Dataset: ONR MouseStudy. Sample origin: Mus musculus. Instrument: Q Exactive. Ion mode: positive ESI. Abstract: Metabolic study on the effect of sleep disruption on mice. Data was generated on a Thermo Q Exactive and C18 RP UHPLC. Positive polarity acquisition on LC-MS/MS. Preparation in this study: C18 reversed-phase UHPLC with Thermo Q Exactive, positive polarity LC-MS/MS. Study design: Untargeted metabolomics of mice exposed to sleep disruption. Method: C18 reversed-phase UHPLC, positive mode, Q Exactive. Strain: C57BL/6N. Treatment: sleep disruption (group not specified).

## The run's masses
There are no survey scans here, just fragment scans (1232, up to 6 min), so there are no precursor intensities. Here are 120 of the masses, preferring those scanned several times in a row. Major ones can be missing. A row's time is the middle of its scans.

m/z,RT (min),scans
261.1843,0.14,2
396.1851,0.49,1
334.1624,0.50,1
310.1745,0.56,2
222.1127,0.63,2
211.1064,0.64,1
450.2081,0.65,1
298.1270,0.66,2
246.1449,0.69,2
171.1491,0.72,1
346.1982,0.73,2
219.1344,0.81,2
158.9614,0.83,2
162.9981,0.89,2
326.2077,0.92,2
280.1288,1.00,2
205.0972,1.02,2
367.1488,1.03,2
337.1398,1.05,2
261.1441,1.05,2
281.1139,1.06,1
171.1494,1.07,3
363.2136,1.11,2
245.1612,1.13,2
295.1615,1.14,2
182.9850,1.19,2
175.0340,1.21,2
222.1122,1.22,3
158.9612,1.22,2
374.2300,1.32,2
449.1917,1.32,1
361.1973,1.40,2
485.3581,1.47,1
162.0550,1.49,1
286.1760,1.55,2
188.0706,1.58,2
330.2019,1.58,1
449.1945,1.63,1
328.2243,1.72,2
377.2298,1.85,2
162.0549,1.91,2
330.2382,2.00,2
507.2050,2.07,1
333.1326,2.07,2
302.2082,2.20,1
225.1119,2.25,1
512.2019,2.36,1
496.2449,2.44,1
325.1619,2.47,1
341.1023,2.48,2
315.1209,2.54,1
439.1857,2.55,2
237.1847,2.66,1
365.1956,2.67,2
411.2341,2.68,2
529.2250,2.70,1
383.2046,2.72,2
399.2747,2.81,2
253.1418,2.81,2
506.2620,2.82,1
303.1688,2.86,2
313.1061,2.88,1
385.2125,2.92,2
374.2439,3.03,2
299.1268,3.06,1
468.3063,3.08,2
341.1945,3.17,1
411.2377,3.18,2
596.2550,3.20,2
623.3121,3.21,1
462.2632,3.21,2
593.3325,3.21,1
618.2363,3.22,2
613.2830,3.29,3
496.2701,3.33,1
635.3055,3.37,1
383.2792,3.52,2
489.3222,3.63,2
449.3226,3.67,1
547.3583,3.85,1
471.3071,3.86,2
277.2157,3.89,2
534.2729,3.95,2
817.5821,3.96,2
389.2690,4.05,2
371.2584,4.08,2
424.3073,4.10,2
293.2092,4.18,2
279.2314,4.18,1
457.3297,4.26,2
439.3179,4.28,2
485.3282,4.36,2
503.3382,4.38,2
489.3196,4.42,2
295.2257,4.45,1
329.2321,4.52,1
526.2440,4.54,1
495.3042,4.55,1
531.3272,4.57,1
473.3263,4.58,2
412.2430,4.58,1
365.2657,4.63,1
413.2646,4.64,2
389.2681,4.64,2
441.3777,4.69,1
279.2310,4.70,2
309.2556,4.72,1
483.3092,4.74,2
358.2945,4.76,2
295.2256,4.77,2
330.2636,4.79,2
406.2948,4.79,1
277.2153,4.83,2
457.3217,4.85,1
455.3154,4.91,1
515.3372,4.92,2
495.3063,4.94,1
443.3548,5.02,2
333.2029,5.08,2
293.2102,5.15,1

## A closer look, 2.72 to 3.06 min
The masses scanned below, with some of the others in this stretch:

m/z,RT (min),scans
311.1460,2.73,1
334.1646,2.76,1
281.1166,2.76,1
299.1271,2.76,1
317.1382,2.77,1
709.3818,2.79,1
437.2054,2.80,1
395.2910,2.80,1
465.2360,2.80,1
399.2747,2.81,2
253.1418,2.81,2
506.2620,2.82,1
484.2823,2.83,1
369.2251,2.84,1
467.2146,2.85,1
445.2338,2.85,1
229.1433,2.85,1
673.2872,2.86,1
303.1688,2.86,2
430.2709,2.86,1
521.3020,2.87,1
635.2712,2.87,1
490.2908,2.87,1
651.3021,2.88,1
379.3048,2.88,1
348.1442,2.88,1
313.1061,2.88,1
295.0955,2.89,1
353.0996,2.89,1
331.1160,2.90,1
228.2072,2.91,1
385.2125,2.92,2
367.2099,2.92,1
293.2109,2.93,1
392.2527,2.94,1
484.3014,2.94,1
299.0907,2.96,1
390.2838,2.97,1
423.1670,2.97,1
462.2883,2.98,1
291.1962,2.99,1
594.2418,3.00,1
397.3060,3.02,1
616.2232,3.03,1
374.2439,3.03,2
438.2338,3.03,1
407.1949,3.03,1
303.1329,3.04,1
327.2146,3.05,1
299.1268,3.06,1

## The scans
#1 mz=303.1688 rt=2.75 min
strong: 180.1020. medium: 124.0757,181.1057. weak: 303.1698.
Tentative composition C17H23N2O3+.
Annotated peaks: 124.0757 C7H10NO+; 180.1020 C10H14NO2+; 303.1698 precursor

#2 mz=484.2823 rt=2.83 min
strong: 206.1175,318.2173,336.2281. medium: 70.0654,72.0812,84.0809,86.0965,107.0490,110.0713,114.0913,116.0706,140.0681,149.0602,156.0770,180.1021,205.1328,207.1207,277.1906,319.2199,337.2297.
Ion C27H38N3O5+, likely [M+H]+ of C27H37N3O5; structure open. A better scan would help confirm this.
Annotated peaks: 70.0654 C4H8N+; 72.0812 C4H10N+; 84.0809 C5H10N+; 86.0965 C5H12N+; 107.0490 C7H7O+; 110.0713 C5H8N3+; 114.0913 C6H12NO+; 116.0706 C5H10NO2+; 149.0602 C9H9O2+; 156.0770 C6H10N3O2+; 180.1021 C10H14NO2+; 205.1328 C12H17N2O+; 206.1175 C12H16NO2+; 277.1906 C16H25N2O2+; 318.2173 C18H28N3O2+; 336.2281 C18H30N3O3+
Candidates for C27H37N3O5 [M+H]+, with the chance of each: CC(=O)NCCCCN(CCCNC(=O)CCc1ccc(O)cc1)C(=O)CCc1ccc(O)cc1, p=0.46; other, p=0.54

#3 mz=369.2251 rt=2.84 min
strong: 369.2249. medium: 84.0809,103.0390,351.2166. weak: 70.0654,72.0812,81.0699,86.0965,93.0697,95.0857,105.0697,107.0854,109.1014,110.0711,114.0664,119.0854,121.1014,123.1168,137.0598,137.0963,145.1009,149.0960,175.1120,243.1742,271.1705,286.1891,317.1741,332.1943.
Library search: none. Ranked ion formulas (unconfirmed): C19H30N4NaO2+ 0.09. Low-mass fragments fit 145.1009 C11H13+, 137.0963 C9H13O+, 123.1168 C9H15+, 121.1014 C9H13+, 119.0854 C9H11+, 110.0711 C5H8N3+, 109.1014 C8H13+, 107.0854 C8H11+, 105.0697 C8H9+, 103.0390 C4H7O3+, 95.0857 C7H11+, 93.0697 C7H9+, 86.0965 C5H12N+, 84.0809 C5H10N+, 81.0699 C6H9+, 72.0812 C4H10N+, 70.0654 C4H8N+. Often a marker: 86.0965 (leucine or isoleucine immonium), 84.0809 (lysine or pipecolate immonium), 70.0654 (proline immonium); isomers are possible.

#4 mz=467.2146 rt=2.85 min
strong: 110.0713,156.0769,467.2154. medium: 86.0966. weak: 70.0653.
The ion is C24H32N2NaO6+. Another ion of the same compound would help confirm this.

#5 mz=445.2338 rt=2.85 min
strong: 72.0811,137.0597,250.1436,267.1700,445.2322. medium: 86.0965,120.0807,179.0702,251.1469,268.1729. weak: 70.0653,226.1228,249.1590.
[M+H]+ of C24H32N2O6; best candidate, uncertain: JBIR-94, COc1cc(CCC(=O)NCCCCNC(=O)CCc2ccc(O)c(OC)c2)ccc1O.
Annotated peaks: 70.0653 C4H8N+; 72.0811 C4H10N+; 86.0965 C5H12N+; 120.0807 C8H10N+; 137.0597 C8H9O2+; 179.0702 C10H11O3+; 226.1228 C15H16NO+; 249.1590 C14H21N2O2+; 250.1436 C14H20NO3+; 267.1700 C14H23N2O3+; 445.2322 precursor
Candidates for C24H32N2O6 [M+H]+, with the chance of each: JBIR-94, COc1cc(CCC(=O)NCCCCNC(=O)CCc2ccc(O)c(OC)c2)ccc1O, p=0.69; other, p=0.31

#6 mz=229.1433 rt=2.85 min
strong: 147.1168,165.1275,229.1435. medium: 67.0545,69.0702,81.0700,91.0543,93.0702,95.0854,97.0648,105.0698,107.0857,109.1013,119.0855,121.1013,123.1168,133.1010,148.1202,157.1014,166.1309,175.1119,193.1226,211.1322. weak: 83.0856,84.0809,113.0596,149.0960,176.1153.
Likely the lipid FA 12:2;O2 (C12H20O4, [M+H]+).
Annotated peaks: 67.0545 C5H7+; 69.0702 C5H9+; 81.0700 C6H9+; 83.0856 C6H11+; 91.0543 C7H7+; 93.0702 C7H9+; 95.0854 C7H11+; 97.0648 C6H9O+; 105.0698 C8H9+; 107.0857 C8H11+; 109.1013 C8H13+; 113.0596 C6H9O2+; 119.0855 C9H11+; 121.1013 C9H13+; 123.1168 C9H15+; 133.1010 C10H13+; 147.1168 C11H15+; 149.0960 C10H13O+; 157.1014 C12H13+; 165.1275 C11H17O+; 175.1119 C12H15O+; 193.1226 C12H17O2+; 211.1322 C12H19O3+; 229.1435 precursor

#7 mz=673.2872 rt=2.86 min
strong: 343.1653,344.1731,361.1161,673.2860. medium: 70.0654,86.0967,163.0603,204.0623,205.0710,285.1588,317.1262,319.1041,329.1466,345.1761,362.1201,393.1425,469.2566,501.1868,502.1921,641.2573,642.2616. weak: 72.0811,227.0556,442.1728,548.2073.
Tentative composition C34H42N4NaO9+. A better scan would help confirm this.
Annotated peaks: 70.0654 C4H8N+; 72.0811 C4H10N+; 86.0967 C5H12N+; 163.0603 C6H11O5+; 344.1731 C20H23N3NaO+; 442.1728 C24H25N3NaO4+; 641.2573 C33H38N4NaO8+; 673.2860 precursor

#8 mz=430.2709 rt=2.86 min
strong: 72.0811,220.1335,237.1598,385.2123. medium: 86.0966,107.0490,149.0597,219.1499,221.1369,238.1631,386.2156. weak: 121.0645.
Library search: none. Ranked ion formulas (unconfirmed): C24H36N3O4+ 0.09. Mass differences fit C2H7N to 385.2123. Low-mass fragments fit 86.0966 C5H12N+, 72.0811 C4H10N+.

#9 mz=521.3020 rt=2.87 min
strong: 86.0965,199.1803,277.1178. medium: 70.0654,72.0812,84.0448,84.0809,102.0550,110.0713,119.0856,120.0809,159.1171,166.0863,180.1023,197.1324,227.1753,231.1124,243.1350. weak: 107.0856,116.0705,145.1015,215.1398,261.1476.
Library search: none. No confident formula. Low-mass fragments fit 159.1171 C12H15+, 120.0809 C8H10N+, 119.0856 C9H11+, 102.0550 C4H8NO2+, 86.0965 C5H12N+, 84.0809 C5H10N+, 84.0448 C4H6NO+, 72.0812 C4H10N+, 70.0654 C4H8N+. Often a marker: 120.0809 (phenylalanine immonium), 86.0965 (leucine or isoleucine immonium), 70.0654 (proline immonium); isomers are possible.

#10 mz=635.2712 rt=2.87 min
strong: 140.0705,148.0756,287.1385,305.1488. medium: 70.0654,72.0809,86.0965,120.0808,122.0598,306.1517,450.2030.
Ion C33H39N4O9+, likely [M+H]+ of C33H38N4O9; structure open. A better scan would help confirm this.
Annotated peaks: 70.0654 C4H8N+; 72.0809 C4H10N+; 86.0965 C5H12N+; 120.0808 C8H10N+; 122.0598 C7H8NO+; 140.0705 C7H10NO2+; 148.0756 C9H10NO+; 287.1385 C16H19N2O3+; 305.1488 C16H21N2O4+; 450.2030 C25H28N3O5+

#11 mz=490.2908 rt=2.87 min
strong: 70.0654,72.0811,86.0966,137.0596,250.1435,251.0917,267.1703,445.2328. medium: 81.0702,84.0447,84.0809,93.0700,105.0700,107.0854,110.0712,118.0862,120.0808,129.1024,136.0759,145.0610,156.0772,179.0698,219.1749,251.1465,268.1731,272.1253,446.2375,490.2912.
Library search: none. Ranked ion formulas (unconfirmed): C26H40N3O6+ 0.18. Mass differences fit C2H7N to 445.2328. Low-mass fragments fit 136.0759 C8H10NO+, 129.1024 C6H13N2O+, 120.0808 C8H10N+, 118.0862 C5H12NO2+, 107.0854 C8H11+, 105.0700 C8H9+, 93.0700 C7H9+, 86.0966 C5H12N+, 84.0809 C5H10N+, 84.0447 C4H6NO+, 81.0702 C6H9+, 72.0811 C4H10N+, 70.0654 C4H8N+. Often a marker: 120.0808 (phenylalanine immonium), 86.0966 (leucine or isoleucine immonium), 70.0654 (proline immonium); isomers are possible.

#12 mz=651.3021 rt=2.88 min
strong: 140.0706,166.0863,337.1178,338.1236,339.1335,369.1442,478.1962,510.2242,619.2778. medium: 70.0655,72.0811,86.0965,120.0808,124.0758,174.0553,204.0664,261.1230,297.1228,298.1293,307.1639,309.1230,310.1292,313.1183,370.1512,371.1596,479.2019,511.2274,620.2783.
Ion C34H43N4O9+, likely [M+H]+ of C34H42N4O9; structure open.
Annotated peaks: 70.0655 C4H8N+; 72.0811 C4H10N+; 86.0965 C5H12N+; 120.0808 C8H10N+; 124.0758 C7H10NO+; 140.0706 C7H10NO2+; 166.0863 C9H12NO2+; 174.0553 C10H8NO2+; 204.0664 C11H10NO3+; 261.1230 C14H17N2O3+; 297.1228 C17H17N2O3+; 298.1293 C14H20NO6+; 307.1639 C16H23N2O4+; 309.1230 C18H17N2O3+; 310.1292 C15H20NO6+; 313.1183 C17H17N2O4+; 337.1178 C19H17N2O4+; 339.1335 C19H19N2O4+; 369.1442 C20H21N2O5+; 370.1512 C17H24NO8+; 371.1596 C20H23N2O5+; 478.1962 C26H28N3O6+; 510.2242 C27H32N3O7+; 619.2778 C33H39N4O8+

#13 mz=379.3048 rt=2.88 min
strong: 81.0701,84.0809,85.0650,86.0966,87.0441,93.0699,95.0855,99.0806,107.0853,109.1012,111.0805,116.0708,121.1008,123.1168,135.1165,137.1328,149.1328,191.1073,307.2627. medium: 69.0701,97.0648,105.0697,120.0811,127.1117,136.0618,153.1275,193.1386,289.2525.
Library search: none. No confident formula. Low-mass fragments fit 153.1275 C10H17O+, 149.1328 C11H17+, 137.1328 C10H17+, 135.1165 C10H15+, 123.1168 C9H15+, 121.1008 C9H13+, 120.0811 C8H10N+, 116.0708 C5H10NO2+, 109.1012 C8H13+, 107.0853 C8H11+, 105.0697 C8H9+, 99.0806 C6H11O+, 95.0855 C7H11+, 93.0699 C7H9+, 87.0441 C4H7O2+, 86.0966 C5H12N+, 85.0650 C5H9O+, 84.0809 C5H10N+, 81.0701 C6H9+, 69.0701 C5H9+. Often a marker: 120.0811 (phenylalanine immonium), 86.0966 (leucine or isoleucine immonium), 84.0809 (lysine or pipecolate immonium); isomers are possible.

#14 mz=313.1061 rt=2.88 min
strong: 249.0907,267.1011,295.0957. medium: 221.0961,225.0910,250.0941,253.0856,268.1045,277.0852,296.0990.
Ion C18H17O5+, likely [M+H]+ of C18H16O5; structure open.
Annotated peaks: 221.0961 C16H13O+; 225.0910 C15H13O2+; 249.0907 C17H13O2+; 253.0856 C16H13O3+; 267.1011 C17H15O3+; 277.0852 C18H13O3+; 295.0957 C18H15O4+

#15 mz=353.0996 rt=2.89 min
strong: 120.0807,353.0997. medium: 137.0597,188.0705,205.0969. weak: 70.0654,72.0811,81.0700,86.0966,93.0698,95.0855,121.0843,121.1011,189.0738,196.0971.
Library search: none. No confident formula. Low-mass fragments fit 121.1011 C9H13+, 120.0807 C8H10N+, 95.0855 C7H11+, 93.0698 C7H9+, 86.0966 C5H12N+, 81.0700 C6H9+, 72.0811 C4H10N+, 70.0654 C4H8N+. Often a marker: 120.0807 (phenylalanine immonium); isomers are possible.

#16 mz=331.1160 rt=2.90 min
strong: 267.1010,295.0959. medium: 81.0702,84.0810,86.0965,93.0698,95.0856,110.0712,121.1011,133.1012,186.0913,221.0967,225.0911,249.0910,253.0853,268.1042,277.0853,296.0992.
Tentative composition C16H20NaO6+. A better scan would help confirm this.

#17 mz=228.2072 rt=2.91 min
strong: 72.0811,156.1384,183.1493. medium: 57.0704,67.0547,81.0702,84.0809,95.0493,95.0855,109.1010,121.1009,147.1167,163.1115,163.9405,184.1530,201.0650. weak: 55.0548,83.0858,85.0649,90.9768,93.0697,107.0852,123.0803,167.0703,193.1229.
The ion is C12H26N3O+. A better scan would help confirm this.
Annotated peaks: 55.0548 C4H7+; 57.0704 C4H9+; 67.0547 C5H7+; 72.0811 C4H10N+; 81.0702 C6H9+; 83.0858 C6H11+; 84.0809 C5H10N+; 85.0649 C5H9O+; 93.0697 C7H9+; 95.0493 C6H7O+; 95.0855 C7H11+; 107.0852 C8H11+; 109.1010 C8H13+; 121.1009 C9H13+; 123.0803 C8H11O+; 156.1384 C9H18NO+; 183.1493 C10H19N2O+

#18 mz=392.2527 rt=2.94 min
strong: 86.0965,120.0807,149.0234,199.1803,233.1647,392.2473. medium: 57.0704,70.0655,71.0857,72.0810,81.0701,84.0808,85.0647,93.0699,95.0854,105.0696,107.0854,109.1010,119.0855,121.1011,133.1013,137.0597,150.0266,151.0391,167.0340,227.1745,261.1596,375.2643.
Tentatively Leu-Ile-Phe, CCC(C)C(NC(=O)C(N)CC(C)C)C(=O)NC(Cc1ccccc1)C(=O)O or a related isomer (C21H33N3O4, [M+H]+). Likely class: Polypeptides.
Annotated peaks: 57.0704 C4H9+; 70.0655 C4H8N+; 71.0857 C5H11+; 72.0810 C4H10N+; 81.0701 C6H9+; 84.0808 C5H10N+; 85.0647 C5H9O+; 86.0965 C5H12N+; 93.0699 C7H9+; 95.0854 C7H11+; 105.0696 C8H9+; 107.0854 C8H11+; 109.1010 C8H13+; 119.0855 C9H11+; 120.0807 C8H10N+; 121.1011 C9H13+; 133.1013 C10H13+; 137.0597 C8H9O2+; 149.0234 C8H5O3+; 151.0391 C8H7O3+; 167.0340 C8H7O4+; 199.1803 C11H23N2O+; 227.1745 C12H23N2O2+; 233.1647 C14H21N2O+; 261.1596 C15H21N2O2+

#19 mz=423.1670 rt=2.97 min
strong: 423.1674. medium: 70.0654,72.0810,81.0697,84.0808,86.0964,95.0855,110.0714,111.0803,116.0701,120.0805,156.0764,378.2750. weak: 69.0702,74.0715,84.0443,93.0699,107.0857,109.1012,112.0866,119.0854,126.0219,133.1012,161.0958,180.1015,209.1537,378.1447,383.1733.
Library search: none. No confident formula. Low-mass fragments fit 156.0764 C6H10N3O2+, 133.1012 C10H13+, 120.0805 C8H10N+, 119.0854 C9H11+, 116.0701 C5H10NO2+, 112.0866 C5H10N3+, 109.1012 C8H13+, 107.0857 C8H11+, 95.0855 C7H11+, 93.0699 C7H9+, 86.0964 C5H12N+, 84.0808 C5H10N+, 84.0443 C4H6NO+, 81.0697 C6H9+, 74.0715 C2H8N3+, 72.0810 C4H10N+, 70.0654 C4H8N+, 69.0702 C5H9+. Often a marker: 120.0805 (phenylalanine immonium), 86.0964 (leucine or isoleucine immonium), 84.0808 (lysine or pipecolate immonium); isomers are possible.

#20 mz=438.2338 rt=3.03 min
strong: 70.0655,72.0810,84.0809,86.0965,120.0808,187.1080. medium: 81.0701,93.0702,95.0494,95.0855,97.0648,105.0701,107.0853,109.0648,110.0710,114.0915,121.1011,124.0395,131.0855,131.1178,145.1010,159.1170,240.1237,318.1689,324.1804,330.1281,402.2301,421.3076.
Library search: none. Ranked ion formulas (unconfirmed): C20H32N5O6+ 0.09. Low-mass fragments fit 159.1170 C12H15+, 145.1010 C11H13+, 131.0855 C10H11+, 124.0395 C6H6NO2+, 121.1011 C9H13+, 120.0808 C8H10N+, 114.0915 C6H12NO+, 110.0710 C5H8N3+, 107.0853 C8H11+, 105.0701 C8H9+, 95.0855 C7H11+, 95.0494 C6H7O+, 93.0702 C7H9+, 86.0965 C5H12N+, 84.0809 C5H10N+, 81.0701 C6H9+, 72.0810 C4H10N+, 70.0655 C4H8N+. Often a marker: 120.0808 (phenylalanine immonium), 86.0965 (leucine or isoleucine immonium), 84.0809 (lysine or pipecolate immonium); isomers are possible.

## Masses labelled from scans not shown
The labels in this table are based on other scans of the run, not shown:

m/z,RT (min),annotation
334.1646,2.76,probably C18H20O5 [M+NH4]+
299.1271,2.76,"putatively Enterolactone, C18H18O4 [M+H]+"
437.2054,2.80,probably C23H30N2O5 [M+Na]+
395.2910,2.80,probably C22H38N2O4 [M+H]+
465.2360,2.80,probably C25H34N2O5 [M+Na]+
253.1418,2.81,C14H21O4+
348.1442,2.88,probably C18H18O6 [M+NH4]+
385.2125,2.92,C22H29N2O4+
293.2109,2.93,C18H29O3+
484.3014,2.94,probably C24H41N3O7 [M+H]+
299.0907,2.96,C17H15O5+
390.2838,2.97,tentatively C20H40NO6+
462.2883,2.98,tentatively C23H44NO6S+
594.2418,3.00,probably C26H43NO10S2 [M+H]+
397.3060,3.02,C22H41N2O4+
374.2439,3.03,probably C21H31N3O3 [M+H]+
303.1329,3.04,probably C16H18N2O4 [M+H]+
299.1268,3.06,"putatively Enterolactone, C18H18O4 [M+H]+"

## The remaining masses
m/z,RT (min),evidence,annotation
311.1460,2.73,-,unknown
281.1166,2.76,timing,probably [M+H-H2O]+ of the molecule that gives 299.1271 (putatively Enterolactone)
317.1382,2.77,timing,probably [M+H]+ of the molecule that gives 334.1646 (C18H20O5)
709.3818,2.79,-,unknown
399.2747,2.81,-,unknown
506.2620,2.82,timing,probably [M+Na]+ of the molecule that gives 484.2823 (C27H37N3O5)
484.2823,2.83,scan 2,probably C27H37N3O5 [M+H]+
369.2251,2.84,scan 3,unknown
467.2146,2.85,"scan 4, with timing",probably [M+Na]+ of the molecule that gives 445.2338 (tentatively JBIR-94)
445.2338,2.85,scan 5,"tentatively JBIR-94, C24H32N2O6 [M+H]+"
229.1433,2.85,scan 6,"likely FA 12:2;O2, C12H20O4 [M+H]+"
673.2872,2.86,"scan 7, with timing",probably [M+Na]+ of the molecule that gives 651.3021 (C34H42N4O9)
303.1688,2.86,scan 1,tentatively C17H23N2O3+
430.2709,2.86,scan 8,unknown
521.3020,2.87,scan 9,unknown
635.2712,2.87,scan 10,probably C33H38N4O9 [M+H]+
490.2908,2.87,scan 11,unknown
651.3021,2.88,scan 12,probably C34H42N4O9 [M+H]+
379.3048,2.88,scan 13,unknown
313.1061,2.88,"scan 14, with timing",probably [M+H-H2O]+ of the molecule that gives 348.1442 (C18H18O6)
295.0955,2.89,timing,probably [M+H-2H2O]+ of the molecule that gives 348.1442 (C18H18O6)
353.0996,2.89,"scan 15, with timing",probably [M+Na]+ of the molecule that gives 348.1442 (C18H18O6)
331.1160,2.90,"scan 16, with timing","tentatively C16H20NaO6+, though it may just be [M+H]+ of the molecule that gives 348.1442 (C18H18O6)"
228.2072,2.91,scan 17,probably C12H26N3O+
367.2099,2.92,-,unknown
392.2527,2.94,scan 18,"tentatively Leu-Ile-Phe or an isomer, C21H33N3O4 [M+H]+"
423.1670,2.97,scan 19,unknown
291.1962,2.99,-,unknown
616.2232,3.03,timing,probably [M+Na]+ of the molecule that gives 594.2418 (C26H43NO10S2)
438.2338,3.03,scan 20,unknown
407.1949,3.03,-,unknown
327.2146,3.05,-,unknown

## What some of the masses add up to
- At 2.76 min, 2 masses probably come from one molecule, C18H20O5: 334.1646 [M+NH4]+ and 317.1382 [M+H]+.
- At 2.76 min, 2 masses probably come from one molecule, putatively Enterolactone (C18H18O4): 299.1271 [M+H]+ and 281.1166 [M+H-H2O]+.
- At 2.83 min, 2 masses probably come from one molecule, C27H37N3O5: 484.2823 [M+H]+ and 506.2620 [M+Na]+.
- At 2.85 min, 2 masses probably come from one molecule, tentatively JBIR-94 (C24H32N2O6): 445.2338 [M+H]+ and 467.2146 [M+Na]+.
- At 2.88 min, 2 masses probably come from one molecule, C34H42N4O9: 651.3021 [M+H]+ and 673.2872 [M+Na]+.
- At 2.88 min, 4 masses probably come from one molecule, C18H18O6: 348.1442 [M+NH4]+, 353.0996 [M+Na]+, 313.1061 [M+H-H2O]+ and 295.0955 [M+H-2H2O]+.
- At 3.00 min, 2 masses probably come from one molecule, C26H43NO10S2: 594.2418 [M+H]+ and 616.2232 [M+Na]+.